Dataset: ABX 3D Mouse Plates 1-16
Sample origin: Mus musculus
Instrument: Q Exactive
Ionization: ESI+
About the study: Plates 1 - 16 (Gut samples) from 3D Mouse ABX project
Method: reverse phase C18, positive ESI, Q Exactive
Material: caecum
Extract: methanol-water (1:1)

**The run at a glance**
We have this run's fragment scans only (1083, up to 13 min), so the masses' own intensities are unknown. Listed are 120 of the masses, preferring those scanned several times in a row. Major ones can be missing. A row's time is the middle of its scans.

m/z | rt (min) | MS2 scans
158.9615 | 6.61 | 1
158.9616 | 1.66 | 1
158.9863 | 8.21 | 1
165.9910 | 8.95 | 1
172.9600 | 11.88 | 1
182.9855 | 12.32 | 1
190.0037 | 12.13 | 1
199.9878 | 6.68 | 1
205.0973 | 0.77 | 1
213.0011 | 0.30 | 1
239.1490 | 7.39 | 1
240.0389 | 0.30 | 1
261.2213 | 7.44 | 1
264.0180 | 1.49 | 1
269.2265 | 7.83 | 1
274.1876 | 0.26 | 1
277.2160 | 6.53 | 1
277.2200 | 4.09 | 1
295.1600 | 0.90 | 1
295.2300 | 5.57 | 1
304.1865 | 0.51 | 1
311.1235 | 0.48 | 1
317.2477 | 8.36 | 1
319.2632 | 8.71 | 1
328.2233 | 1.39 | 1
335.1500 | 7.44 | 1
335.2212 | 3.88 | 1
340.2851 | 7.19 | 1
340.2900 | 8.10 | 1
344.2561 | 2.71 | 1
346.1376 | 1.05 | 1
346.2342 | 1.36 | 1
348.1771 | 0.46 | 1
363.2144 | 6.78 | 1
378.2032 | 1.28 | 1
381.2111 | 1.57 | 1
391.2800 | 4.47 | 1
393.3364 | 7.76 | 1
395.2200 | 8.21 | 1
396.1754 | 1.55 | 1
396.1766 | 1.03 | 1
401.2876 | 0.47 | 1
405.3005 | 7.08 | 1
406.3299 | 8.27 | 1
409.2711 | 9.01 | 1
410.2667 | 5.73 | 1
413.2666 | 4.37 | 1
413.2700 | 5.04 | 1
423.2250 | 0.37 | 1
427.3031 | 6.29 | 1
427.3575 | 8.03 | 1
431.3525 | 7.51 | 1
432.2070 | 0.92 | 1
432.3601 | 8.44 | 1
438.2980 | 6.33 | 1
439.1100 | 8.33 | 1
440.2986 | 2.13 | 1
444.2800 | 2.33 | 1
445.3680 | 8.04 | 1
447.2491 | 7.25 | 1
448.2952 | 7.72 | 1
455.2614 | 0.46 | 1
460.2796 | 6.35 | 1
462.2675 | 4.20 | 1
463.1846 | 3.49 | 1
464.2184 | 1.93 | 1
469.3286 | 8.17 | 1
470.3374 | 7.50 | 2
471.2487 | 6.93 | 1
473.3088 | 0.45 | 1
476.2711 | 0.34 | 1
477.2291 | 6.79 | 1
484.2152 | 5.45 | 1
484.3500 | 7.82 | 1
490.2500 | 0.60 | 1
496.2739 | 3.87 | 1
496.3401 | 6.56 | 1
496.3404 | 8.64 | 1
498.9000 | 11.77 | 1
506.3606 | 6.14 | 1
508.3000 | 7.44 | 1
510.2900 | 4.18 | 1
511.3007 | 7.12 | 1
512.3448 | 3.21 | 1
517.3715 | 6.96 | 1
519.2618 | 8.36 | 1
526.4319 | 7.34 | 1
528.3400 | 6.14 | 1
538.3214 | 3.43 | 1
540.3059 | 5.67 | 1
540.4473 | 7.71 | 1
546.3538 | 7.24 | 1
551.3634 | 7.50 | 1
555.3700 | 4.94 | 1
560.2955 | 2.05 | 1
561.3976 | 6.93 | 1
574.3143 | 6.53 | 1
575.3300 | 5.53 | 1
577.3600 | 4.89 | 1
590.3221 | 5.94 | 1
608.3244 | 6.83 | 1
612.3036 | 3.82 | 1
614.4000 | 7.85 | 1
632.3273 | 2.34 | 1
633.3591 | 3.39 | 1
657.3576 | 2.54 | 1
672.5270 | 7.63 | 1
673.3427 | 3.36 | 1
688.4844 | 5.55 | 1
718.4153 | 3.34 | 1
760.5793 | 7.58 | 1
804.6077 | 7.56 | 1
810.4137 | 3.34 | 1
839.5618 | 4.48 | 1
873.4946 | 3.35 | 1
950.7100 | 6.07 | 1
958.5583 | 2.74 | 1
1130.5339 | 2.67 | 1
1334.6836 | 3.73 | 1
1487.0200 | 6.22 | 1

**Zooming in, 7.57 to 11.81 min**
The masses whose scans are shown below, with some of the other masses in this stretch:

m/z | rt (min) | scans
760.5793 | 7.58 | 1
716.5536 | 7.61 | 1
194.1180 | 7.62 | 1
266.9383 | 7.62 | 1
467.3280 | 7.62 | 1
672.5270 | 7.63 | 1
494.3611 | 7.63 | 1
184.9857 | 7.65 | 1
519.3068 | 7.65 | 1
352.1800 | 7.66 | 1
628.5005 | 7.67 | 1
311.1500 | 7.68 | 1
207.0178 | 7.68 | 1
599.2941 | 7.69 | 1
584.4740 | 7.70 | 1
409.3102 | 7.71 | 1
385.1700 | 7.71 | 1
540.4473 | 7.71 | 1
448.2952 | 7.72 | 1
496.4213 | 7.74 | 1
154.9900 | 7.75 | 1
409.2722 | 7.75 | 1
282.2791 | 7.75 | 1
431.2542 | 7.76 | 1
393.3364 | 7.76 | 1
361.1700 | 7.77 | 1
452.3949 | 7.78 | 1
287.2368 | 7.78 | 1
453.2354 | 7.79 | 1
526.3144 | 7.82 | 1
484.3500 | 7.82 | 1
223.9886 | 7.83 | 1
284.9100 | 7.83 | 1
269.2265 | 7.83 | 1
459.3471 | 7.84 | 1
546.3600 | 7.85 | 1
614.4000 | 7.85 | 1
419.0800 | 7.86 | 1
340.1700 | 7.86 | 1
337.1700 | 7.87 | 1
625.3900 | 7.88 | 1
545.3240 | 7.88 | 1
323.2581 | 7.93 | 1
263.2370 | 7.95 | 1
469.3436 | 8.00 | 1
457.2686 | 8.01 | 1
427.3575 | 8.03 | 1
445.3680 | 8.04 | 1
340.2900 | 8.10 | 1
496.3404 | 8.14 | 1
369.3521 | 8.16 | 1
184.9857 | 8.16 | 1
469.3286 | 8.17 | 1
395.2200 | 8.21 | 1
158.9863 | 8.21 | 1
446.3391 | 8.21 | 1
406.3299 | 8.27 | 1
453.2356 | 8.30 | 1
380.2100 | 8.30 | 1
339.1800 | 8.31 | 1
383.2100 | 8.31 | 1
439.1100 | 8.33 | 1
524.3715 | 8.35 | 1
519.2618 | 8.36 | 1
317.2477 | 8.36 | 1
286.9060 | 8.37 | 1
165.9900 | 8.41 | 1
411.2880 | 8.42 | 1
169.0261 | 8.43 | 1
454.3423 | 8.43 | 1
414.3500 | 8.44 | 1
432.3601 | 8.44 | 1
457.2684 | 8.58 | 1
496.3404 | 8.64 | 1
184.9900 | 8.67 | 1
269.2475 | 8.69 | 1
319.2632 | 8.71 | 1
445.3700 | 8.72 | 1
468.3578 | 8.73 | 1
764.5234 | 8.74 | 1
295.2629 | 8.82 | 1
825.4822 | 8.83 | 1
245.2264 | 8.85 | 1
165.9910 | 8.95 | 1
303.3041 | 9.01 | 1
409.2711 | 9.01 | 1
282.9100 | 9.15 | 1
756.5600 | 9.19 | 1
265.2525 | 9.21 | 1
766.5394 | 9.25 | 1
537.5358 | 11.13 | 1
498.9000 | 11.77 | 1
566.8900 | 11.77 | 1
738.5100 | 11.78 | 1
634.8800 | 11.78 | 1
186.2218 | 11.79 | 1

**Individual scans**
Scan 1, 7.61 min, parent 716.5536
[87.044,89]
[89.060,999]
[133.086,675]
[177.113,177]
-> C36H78NO12+; most likely C36H74O12 as [M+NH4]+. No structure assigned. Confidence 0.76. Likely class: Organooxygen compounds.
Fragment ions: m/z 87.044 C4H7O2+; m/z 89.060 C4H9O2+; m/z 133.086 C6H13O3+; m/z 177.113 C8H17O4+
Candidates for C36H74O12 [M+NH4]+, with the chance of each: CCCCCCCCCCCCCCOCCOCCOCCOCCOCCOCCOCCOCCOCCOCCOCCO, p=0.46; none of these, p=0.54

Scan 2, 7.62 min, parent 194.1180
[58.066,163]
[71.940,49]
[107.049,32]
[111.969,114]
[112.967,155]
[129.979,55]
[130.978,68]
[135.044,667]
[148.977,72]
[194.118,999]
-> C11H16NO2+; most likely C11H16NO2 as [M]+. No structure assigned. Confidence 0.74.
Fragment ions: m/z 58.066 C3H8N+; m/z 107.049 C7H7O+ (C4H9NO lost); m/z 135.044 C8H7O2+ (C3H9N lost); m/z 194.118 precursor
Candidates for C11H16NO2 [M]+, with the chance of each: (4-carboxyphenyl)methyl-trimethylazanium, C[N+](C)(C)Cc1ccc(C(=O)O)cc1, p=0.51; none of these, p=0.49

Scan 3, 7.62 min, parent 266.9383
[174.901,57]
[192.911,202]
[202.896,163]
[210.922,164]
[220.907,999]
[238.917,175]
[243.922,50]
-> Reads as inorganic or metal-containing ion. Confidence 0.80.

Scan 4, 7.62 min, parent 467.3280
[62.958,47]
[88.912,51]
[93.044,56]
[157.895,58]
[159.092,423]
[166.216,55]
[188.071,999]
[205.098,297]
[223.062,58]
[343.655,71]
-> C29H43N2O3+; most likely C29H42N2O3 as [M+H]+. No structure assigned. Confidence 0.86. Likely class: Carboxylic acids and derivatives.
Fragment ions: m/z 93.044 C5H5N2+; m/z 159.092 C10H11N2+; m/z 188.071 C11H10NO2+; m/z 205.098 C11H13N2O2+

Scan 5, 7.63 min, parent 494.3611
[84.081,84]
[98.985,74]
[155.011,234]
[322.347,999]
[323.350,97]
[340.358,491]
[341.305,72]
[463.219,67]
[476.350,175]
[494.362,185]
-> Probably LPE O-20:1, C25H52NO6P, as [M+H]+. Confidence 0.86.
Fragment ions: m/z 84.081 C5H10N+; m/z 98.985 H4O4P+; m/z 155.011 C3H8O5P+; m/z 322.347 C22H44N+; m/z 340.358 C22H46NO+; m/z 341.305 C21H41O3+; m/z 476.350 C25H51NO5P+ (H2O lost); m/z 494.362 precursor

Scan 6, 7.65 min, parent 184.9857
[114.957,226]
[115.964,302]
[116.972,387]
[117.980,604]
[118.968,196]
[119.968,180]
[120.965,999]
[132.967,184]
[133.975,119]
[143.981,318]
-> Reads as inorganic or metal-containing ion. A better scan would help confirm this. Confidence 0.78.

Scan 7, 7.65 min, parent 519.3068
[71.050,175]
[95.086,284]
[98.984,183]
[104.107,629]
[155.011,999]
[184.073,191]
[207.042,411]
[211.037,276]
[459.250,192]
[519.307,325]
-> Tentatively the lipid LPG O-18:1 (C24H49O8P, [M+Na]+). This ion alone may not settle the call. Confidence 0.68.
Fragment ions: m/z 71.050 C4H7O+; m/z 95.086 C7H11+; m/z 459.250 C21H41NaO7P+ (C3H8O lost); m/z 519.307 precursor

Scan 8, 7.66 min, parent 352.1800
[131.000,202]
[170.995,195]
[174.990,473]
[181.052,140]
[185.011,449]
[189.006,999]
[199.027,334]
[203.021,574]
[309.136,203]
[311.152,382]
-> Reads as metal adduct ion. Confidence 0.76.

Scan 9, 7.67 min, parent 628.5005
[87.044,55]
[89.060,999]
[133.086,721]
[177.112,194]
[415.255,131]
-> [M+NH4]+ of C32H66O10; a weak lead is CCCCCCCCCCCCCCOCCOCCOCCOCCOCCOCCOCCOCCOCCO or something close to it. Confidence 0.66. Likely class: Organooxygen compounds.
Fragment ions: m/z 87.044 C4H7O2+; m/z 89.060 C4H9O2+; m/z 133.086 C6H13O3+; m/z 177.112 C8H17O4+; m/z 415.255 C18H39O10+

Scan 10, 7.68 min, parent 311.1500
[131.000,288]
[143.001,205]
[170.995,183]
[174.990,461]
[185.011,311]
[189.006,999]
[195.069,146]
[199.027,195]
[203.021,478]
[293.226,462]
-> Not annotated.

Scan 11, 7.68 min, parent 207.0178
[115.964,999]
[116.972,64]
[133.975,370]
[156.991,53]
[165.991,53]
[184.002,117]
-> Reads as inorganic or metal-containing ion. A better scan would help confirm this. Confidence 0.78.

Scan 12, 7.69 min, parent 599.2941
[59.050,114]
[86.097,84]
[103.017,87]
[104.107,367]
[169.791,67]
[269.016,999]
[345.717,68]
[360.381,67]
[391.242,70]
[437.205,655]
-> Low-mass fragments fit 104.107 C5H14NO+, 86.097 C5H12N+, 59.050 C3H7O+. Tentative formulas, best first: C30H44N2NaO9+ 0.32.

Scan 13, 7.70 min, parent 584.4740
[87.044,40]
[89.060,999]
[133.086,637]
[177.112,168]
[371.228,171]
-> [M+NH4]+ of C30H62O9; a weak lead is CCCCCCCCCCCCCCOCCOCCOCCOCCOCCOCCOCCOCCO or something close to it. Confidence 0.60. Likely class: Organooxygen compounds.
Fragment ions: m/z 87.044 C4H7O2+; m/z 89.060 C4H9O2+; m/z 133.086 C6H13O3+; m/z 177.112 C8H17O4+; m/z 371.228 C16H35O9+

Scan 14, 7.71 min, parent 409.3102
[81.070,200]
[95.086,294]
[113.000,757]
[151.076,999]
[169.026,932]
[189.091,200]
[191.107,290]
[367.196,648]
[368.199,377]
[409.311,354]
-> Tentative composition C28H41O2+.

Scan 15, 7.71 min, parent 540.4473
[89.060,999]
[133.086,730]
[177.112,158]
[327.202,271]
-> [M+NH4]+ of C28H58O8; a weak lead is CCCCCCCCCCCCCCOCCOCCOCCOCCOCCOCCOCCO or something close to it. Confidence 0.61. Likely class: Organooxygen compounds.
Fragment ions: m/z 327.202 C14H31O8+

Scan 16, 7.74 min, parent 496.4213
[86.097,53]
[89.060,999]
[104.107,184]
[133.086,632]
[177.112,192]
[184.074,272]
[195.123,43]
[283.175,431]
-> C26H58NO7+; most likely C26H54O7 as [M+NH4]+. No structure assigned. A better scan would help confirm this. Confidence 0.85.
Fragment ions: m/z 195.123 C8H19O5+; m/z 283.175 C12H27O7+
Candidates for C26H54O7 [M+NH4]+, with the chance of each: 3,6,9,12,15,18-Hexaoxadotriacontan-1-ol, CCCCCCCCCCCCCCOCCOCCOCCOCCOCCOCCO, p=0.28; CCCCCCCCCCCCC(C)OCCOCCOCCOCCOCCOCCO (in silico), p=0.05; none of these, p=0.67

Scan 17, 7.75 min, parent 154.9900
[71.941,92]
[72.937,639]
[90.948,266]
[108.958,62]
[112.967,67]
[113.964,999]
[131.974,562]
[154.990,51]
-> Reads as inorganic or metal-containing ion. Confidence 0.80.

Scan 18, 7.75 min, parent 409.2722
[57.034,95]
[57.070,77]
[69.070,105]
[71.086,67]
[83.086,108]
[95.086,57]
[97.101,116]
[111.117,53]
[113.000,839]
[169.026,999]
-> C20H42O6P+; most likely C20H41O6P as [M+H]+. No structure assigned. Confidence 0.90.
Fragment ions: m/z 57.034 C3H5O+; m/z 57.070 C4H9+; m/z 69.070 C5H9+; m/z 71.086 C5H11+; m/z 83.086 C6H11+; m/z 95.086 C7H11+; m/z 97.101 C7H13+; m/z 111.117 C8H15+; m/z 113.000 CH6O4P+; m/z 169.026 C4H10O5P+
Candidates for C20H41O6P [M+H]+, with the chance of each: CCCCCCCCCCCCCCCC1OCC(COP(=O)(O)OC)O1 (in silico), p=0.19; none of these, p=0.81

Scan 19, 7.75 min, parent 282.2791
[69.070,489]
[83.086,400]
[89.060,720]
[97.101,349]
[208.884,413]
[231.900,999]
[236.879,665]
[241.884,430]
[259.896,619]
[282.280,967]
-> Ion formula C18H36NO+; adduct and structure open. Much of the strong signal is not assigned to this ion.

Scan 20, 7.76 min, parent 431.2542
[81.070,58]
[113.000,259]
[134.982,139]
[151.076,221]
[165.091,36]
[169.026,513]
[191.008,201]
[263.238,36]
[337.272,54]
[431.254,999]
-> Appears at about the same time as scan 18, and the two masses fit one molecule, C20H41O6P, as [M+H]+ there and [M+Na]+ here. From this scan alone: Tentative composition C24H35N2O5+. A better scan would help confirm this.

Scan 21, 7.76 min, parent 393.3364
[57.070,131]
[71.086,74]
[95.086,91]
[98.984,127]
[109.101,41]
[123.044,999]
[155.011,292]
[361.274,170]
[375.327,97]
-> C25H45O3+; most likely C25H44O3 as [M+H]+. No structure assigned. Confidence 0.83.
Fragment ions: m/z 57.070 C4H9+; m/z 71.086 C5H11+; m/z 95.086 C7H11+; m/z 109.101 C8H13+; m/z 123.044 C7H7O2+; m/z 375.327 C25H43O2+ (H2O lost)
Candidates for C25H44O3 [M+H]+, with the chance of each: Miaolinolide, C=C1OC(=O)C(=CCCCCCCCCCCCCCCCCCCC)C1O, p=0.06; [3,4-di(nonoxy)phenyl]methanol, CCCCCCCCCOc1ccc(CO)cc1OCCCCCCCCC, p=0.04; none of these, p=0.90

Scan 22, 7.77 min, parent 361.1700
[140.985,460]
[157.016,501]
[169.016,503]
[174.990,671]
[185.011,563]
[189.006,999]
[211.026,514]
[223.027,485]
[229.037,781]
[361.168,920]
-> Likely nickel adduct ion: NiC17H35O2S+. Confidence 0.69.

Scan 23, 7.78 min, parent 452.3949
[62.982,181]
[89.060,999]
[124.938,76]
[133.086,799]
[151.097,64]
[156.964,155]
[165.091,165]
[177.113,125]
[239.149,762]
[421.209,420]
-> C24H54NO6+; most likely C24H50O6 as [M+NH4]+. No structure assigned. Confidence 0.77.
Fragment ions: m/z 151.097 C6H15O4+; m/z 165.091 C10H13O2+; m/z 239.149 C10H23O6+
Candidates for C24H50O6 [M+NH4]+, with the chance of each: CCCCCCCCCCCCCCOCCOCCOCCOCCOCCO, p=0.47; none of these, p=0.53

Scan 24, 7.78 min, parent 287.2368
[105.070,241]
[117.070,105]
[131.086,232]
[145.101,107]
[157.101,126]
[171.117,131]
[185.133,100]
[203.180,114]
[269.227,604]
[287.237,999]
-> C20H31O+; most likely C20H32O2 as [M+H-H2O]+. No structure assigned. Confidence 0.86.
Fragment ions: m/z 105.070 C8H9+; m/z 117.070 C9H9+; m/z 131.086 C10H11+; m/z 145.101 C11H13+; m/z 157.101 C12H13+; m/z 171.117 C13H15+; m/z 185.133 C14H17+; m/z 203.180 C15H23+ (C5H8O lost); m/z 269.227 C20H29+ (H2O lost); m/z 287.237 precursor

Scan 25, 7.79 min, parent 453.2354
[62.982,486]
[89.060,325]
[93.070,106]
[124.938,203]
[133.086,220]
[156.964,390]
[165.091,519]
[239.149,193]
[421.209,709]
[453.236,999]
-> Comes out with scan 18, and together they fit one molecule, C20H41O6P, as [M+H]+ there and [M+2Na-H]+ here. Without that clue: Neutral losses: CH4O to 421.209. Low-mass fragments fit 133.086 C6H13O3+, 93.070 C7H9+, 89.060 C4H9O2+.

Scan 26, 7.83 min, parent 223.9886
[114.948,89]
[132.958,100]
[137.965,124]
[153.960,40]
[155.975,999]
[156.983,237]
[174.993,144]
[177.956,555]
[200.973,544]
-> Reads as inorganic or metal-containing ion. Confidence 0.80.

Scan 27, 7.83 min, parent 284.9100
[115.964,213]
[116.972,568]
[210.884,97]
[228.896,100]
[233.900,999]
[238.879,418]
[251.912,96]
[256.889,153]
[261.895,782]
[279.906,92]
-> Reads as inorganic or metal-containing ion. Confidence 0.80.

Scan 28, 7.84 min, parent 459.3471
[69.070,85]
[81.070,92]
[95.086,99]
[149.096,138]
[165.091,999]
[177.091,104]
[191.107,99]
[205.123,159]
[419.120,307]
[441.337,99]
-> C29H47O4+; most likely C29H46O4 as [M+H]+. No structure assigned. Confidence 0.72. Likely class: Prenol lipids.
Fragment ions: m/z 69.070 C5H9+; m/z 81.070 C6H9+; m/z 95.086 C7H11+; m/z 149.096 C10H13O+; m/z 165.091 C10H13O2+; m/z 177.091 C11H13O2+; m/z 191.107 C12H15O2+; m/z 205.123 C13H17O2+; m/z 441.337 C29H45O3+ (H2O lost)
Candidates for C29H46O4 [M+H]+, with the chance of each: CC(=CCCC(C)CCCC(C)CCCC1(C)CCc2c(C)c(O)c(C)c(C)c2O1)C(=O)O (in silico), p=0.14; Cc1c(C)c2c(c(C=O)c1O)CCC(C)(C(=O)CCC(C)CCCC(C)CCCC(C)C)O2, p=0.10; none of these, p=0.76

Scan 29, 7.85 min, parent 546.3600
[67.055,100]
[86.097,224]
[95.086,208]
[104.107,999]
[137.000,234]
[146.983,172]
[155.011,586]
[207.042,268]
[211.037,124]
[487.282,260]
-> Low-mass fragments fit 104.107 C5H14NO+, 95.086 C7H11+, 86.097 C5H12N+, 67.055 C5H7+.

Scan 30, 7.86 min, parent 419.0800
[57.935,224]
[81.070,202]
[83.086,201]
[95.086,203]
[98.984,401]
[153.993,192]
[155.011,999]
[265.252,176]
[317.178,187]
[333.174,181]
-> Reads as inorganic or metal-containing ion. A better scan would help confirm this. Confidence 0.78.

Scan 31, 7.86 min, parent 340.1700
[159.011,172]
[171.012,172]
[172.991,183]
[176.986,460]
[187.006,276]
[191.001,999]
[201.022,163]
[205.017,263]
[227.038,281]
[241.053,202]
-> No annotation.

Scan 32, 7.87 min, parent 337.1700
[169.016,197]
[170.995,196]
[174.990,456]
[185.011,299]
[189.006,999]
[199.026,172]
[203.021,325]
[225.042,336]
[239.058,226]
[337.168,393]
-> Likely nickel adduct ion: NiC15H35O2S+. Confidence 0.66.

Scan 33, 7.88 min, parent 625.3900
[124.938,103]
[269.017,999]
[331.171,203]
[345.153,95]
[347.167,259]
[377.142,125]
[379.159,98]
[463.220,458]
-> No confident match or formula.

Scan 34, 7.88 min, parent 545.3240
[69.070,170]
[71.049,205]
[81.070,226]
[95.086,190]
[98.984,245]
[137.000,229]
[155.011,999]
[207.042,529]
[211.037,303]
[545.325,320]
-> Low-mass fragments fit 95.086 C7H11+, 81.070 C6H9+, 71.049 C4H7O+, 69.070 C5H9+.

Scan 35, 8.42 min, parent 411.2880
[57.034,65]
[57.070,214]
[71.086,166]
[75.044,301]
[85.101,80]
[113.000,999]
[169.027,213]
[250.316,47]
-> [M+H]+ of C20H43O6P; a weak lead is mlpa(O-16:0), CCCCCCCCCCCCCCCCOCC(O)COP(=O)(O)OC or something close to it. Confidence 0.63. Likely class: Glycerophospholipids.
Fragment ions: m/z 57.034 C3H5O+; m/z 57.070 C4H9+; m/z 71.086 C5H11+; m/z 75.044 C3H7O2+; m/z 85.101 C6H13+; m/z 113.000 CH6O4P+; m/z 169.027 C4H10O5P+

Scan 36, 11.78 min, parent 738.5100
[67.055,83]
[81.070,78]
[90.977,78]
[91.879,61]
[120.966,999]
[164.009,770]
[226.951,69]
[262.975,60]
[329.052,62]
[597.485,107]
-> Low-mass fragments fit 81.070 C6H9+, 67.055 C5H7+.

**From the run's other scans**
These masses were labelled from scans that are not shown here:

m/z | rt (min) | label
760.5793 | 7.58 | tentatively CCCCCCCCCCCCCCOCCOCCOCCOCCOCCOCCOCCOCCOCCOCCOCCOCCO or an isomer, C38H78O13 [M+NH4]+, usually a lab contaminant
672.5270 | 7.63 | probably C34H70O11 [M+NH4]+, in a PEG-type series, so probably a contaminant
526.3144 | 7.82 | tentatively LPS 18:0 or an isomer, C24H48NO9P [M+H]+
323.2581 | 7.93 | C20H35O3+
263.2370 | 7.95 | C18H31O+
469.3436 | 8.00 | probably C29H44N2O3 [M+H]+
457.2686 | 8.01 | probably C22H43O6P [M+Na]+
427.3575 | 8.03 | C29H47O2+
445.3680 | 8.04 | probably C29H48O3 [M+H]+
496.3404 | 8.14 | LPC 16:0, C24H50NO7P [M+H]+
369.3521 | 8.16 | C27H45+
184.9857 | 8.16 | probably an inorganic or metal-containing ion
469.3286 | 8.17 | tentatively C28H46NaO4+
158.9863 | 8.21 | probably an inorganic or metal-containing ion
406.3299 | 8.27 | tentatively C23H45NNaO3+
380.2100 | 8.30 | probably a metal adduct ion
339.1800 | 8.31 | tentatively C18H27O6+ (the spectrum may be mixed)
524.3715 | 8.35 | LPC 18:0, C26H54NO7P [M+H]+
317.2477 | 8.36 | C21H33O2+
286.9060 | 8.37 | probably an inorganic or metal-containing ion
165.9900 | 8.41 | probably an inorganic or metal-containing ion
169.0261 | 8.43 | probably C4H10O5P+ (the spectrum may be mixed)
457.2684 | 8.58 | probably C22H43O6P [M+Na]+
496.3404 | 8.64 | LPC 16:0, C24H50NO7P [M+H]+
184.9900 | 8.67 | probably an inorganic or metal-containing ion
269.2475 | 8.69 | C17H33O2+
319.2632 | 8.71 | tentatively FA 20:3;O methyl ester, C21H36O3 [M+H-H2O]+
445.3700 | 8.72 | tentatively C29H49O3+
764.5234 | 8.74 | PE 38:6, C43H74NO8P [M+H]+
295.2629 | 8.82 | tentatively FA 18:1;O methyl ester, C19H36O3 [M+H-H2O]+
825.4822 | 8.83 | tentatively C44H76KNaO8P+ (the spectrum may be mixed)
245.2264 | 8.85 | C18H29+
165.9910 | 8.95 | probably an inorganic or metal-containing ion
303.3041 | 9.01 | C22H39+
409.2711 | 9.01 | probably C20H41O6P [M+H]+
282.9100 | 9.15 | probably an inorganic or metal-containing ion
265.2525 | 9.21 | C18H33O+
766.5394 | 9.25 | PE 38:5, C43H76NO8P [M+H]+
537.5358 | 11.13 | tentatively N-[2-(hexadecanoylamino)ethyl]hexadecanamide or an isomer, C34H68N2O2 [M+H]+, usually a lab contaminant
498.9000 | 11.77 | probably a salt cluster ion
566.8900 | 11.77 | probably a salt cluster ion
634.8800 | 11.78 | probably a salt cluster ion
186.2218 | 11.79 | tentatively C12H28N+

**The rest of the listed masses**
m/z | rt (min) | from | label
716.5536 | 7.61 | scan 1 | probably C36H74O12 [M+NH4]+, in a PEG-type series, so probably a contaminant
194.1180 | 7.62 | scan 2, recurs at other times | probably C11H16NO2 [M]+ (perhaps background, or a peak's tail)
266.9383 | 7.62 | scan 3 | probably an inorganic or metal-containing ion
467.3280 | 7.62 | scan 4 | probably C29H42N2O3 [M+H]+
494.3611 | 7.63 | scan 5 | likely LPE O-20:1, C25H52NO6P [M+H]+
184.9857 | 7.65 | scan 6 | probably an inorganic or metal-containing ion
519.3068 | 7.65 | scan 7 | tentatively LPG O-18:1, C24H49O8P [M+Na]+
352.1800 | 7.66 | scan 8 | probably a metal adduct ion
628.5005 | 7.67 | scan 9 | tentatively CCCCCCCCCCCCCCOCCOCCOCCOCCOCCOCCOCCOCCOCCO or an isomer, C32H66O10 [M+NH4]+, usually a lab contaminant
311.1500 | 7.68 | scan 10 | unknown
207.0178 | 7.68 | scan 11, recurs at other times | probably an inorganic or metal-containing ion (perhaps background, or a peak's tail)
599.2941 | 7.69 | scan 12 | unknown
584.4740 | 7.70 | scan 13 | tentatively CCCCCCCCCCCCCCOCCOCCOCCOCCOCCOCCOCCOCCO or an isomer, C30H62O9 [M+NH4]+, usually a lab contaminant
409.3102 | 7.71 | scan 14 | tentatively C28H41O2+
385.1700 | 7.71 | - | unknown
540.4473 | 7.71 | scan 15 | tentatively CCCCCCCCCCCCCCOCCOCCOCCOCCOCCOCCOCCO or an isomer, C28H58O8 [M+NH4]+, usually a lab contaminant
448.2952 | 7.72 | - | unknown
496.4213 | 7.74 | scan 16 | probably C26H54O7 [M+NH4]+, in a PEG-type series, so probably a contaminant
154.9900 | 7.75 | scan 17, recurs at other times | probably an inorganic or metal-containing ion (perhaps background, or a peak's tail)
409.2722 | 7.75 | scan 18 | probably C20H41O6P [M+H]+
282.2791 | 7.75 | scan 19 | probably C18H36NO+ (the spectrum may be mixed)
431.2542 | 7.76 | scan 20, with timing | tentatively C24H35N2O5+, though it may just be [M+Na]+ of the molecule that gives 409.2722 (C20H41O6P)
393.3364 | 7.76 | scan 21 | probably C25H44O3 [M+H]+
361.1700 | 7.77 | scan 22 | probably a nickel adduct ion
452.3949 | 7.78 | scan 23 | probably C24H50O6 [M+NH4]+, in a PEG-type series, so probably a contaminant
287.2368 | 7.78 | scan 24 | probably C20H32O2 [M+H-H2O]+
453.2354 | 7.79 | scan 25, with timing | probably [M+2Na-H]+ of the molecule that gives 409.2722 (C20H41O6P)
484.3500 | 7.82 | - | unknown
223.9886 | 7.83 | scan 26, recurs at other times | probably an inorganic or metal-containing ion (perhaps background, or a peak's tail)
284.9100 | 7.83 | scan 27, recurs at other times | probably an inorganic or metal-containing ion (perhaps background, or a peak's tail)
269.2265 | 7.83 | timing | probably [M+H-2H2O]+ of the molecule that gives 287.2368 (C20H32O2)
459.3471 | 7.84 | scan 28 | probably C29H46O4 [M+H]+
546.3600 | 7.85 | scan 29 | unknown
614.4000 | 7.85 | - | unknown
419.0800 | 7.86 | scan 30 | probably an inorganic or metal-containing ion
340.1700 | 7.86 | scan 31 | unknown
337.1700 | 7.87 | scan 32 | probably a nickel adduct ion
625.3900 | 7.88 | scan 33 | unknown
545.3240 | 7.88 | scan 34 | unknown
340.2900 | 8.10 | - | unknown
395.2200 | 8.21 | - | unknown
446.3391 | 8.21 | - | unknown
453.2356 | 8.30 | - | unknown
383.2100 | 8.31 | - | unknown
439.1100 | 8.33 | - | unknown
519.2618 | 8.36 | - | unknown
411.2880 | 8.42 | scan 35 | tentatively mlpa(O-16:0) or an isomer, C20H43O6P [M+H]+
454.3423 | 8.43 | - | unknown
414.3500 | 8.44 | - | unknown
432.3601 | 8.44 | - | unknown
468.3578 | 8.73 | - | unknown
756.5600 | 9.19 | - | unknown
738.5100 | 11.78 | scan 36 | unknown

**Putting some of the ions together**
- At 7.75 min, 2 masses probably come from one molecule, C20H41O6P: 409.2722 [M+H]+ and 453.2354 [M+2Na-H]+.
- At 7.78 min, 2 masses probably come from one molecule, C20H32O2: 287.2368 [M+H-H2O]+ and 269.2265 [M+H-2H2O]+.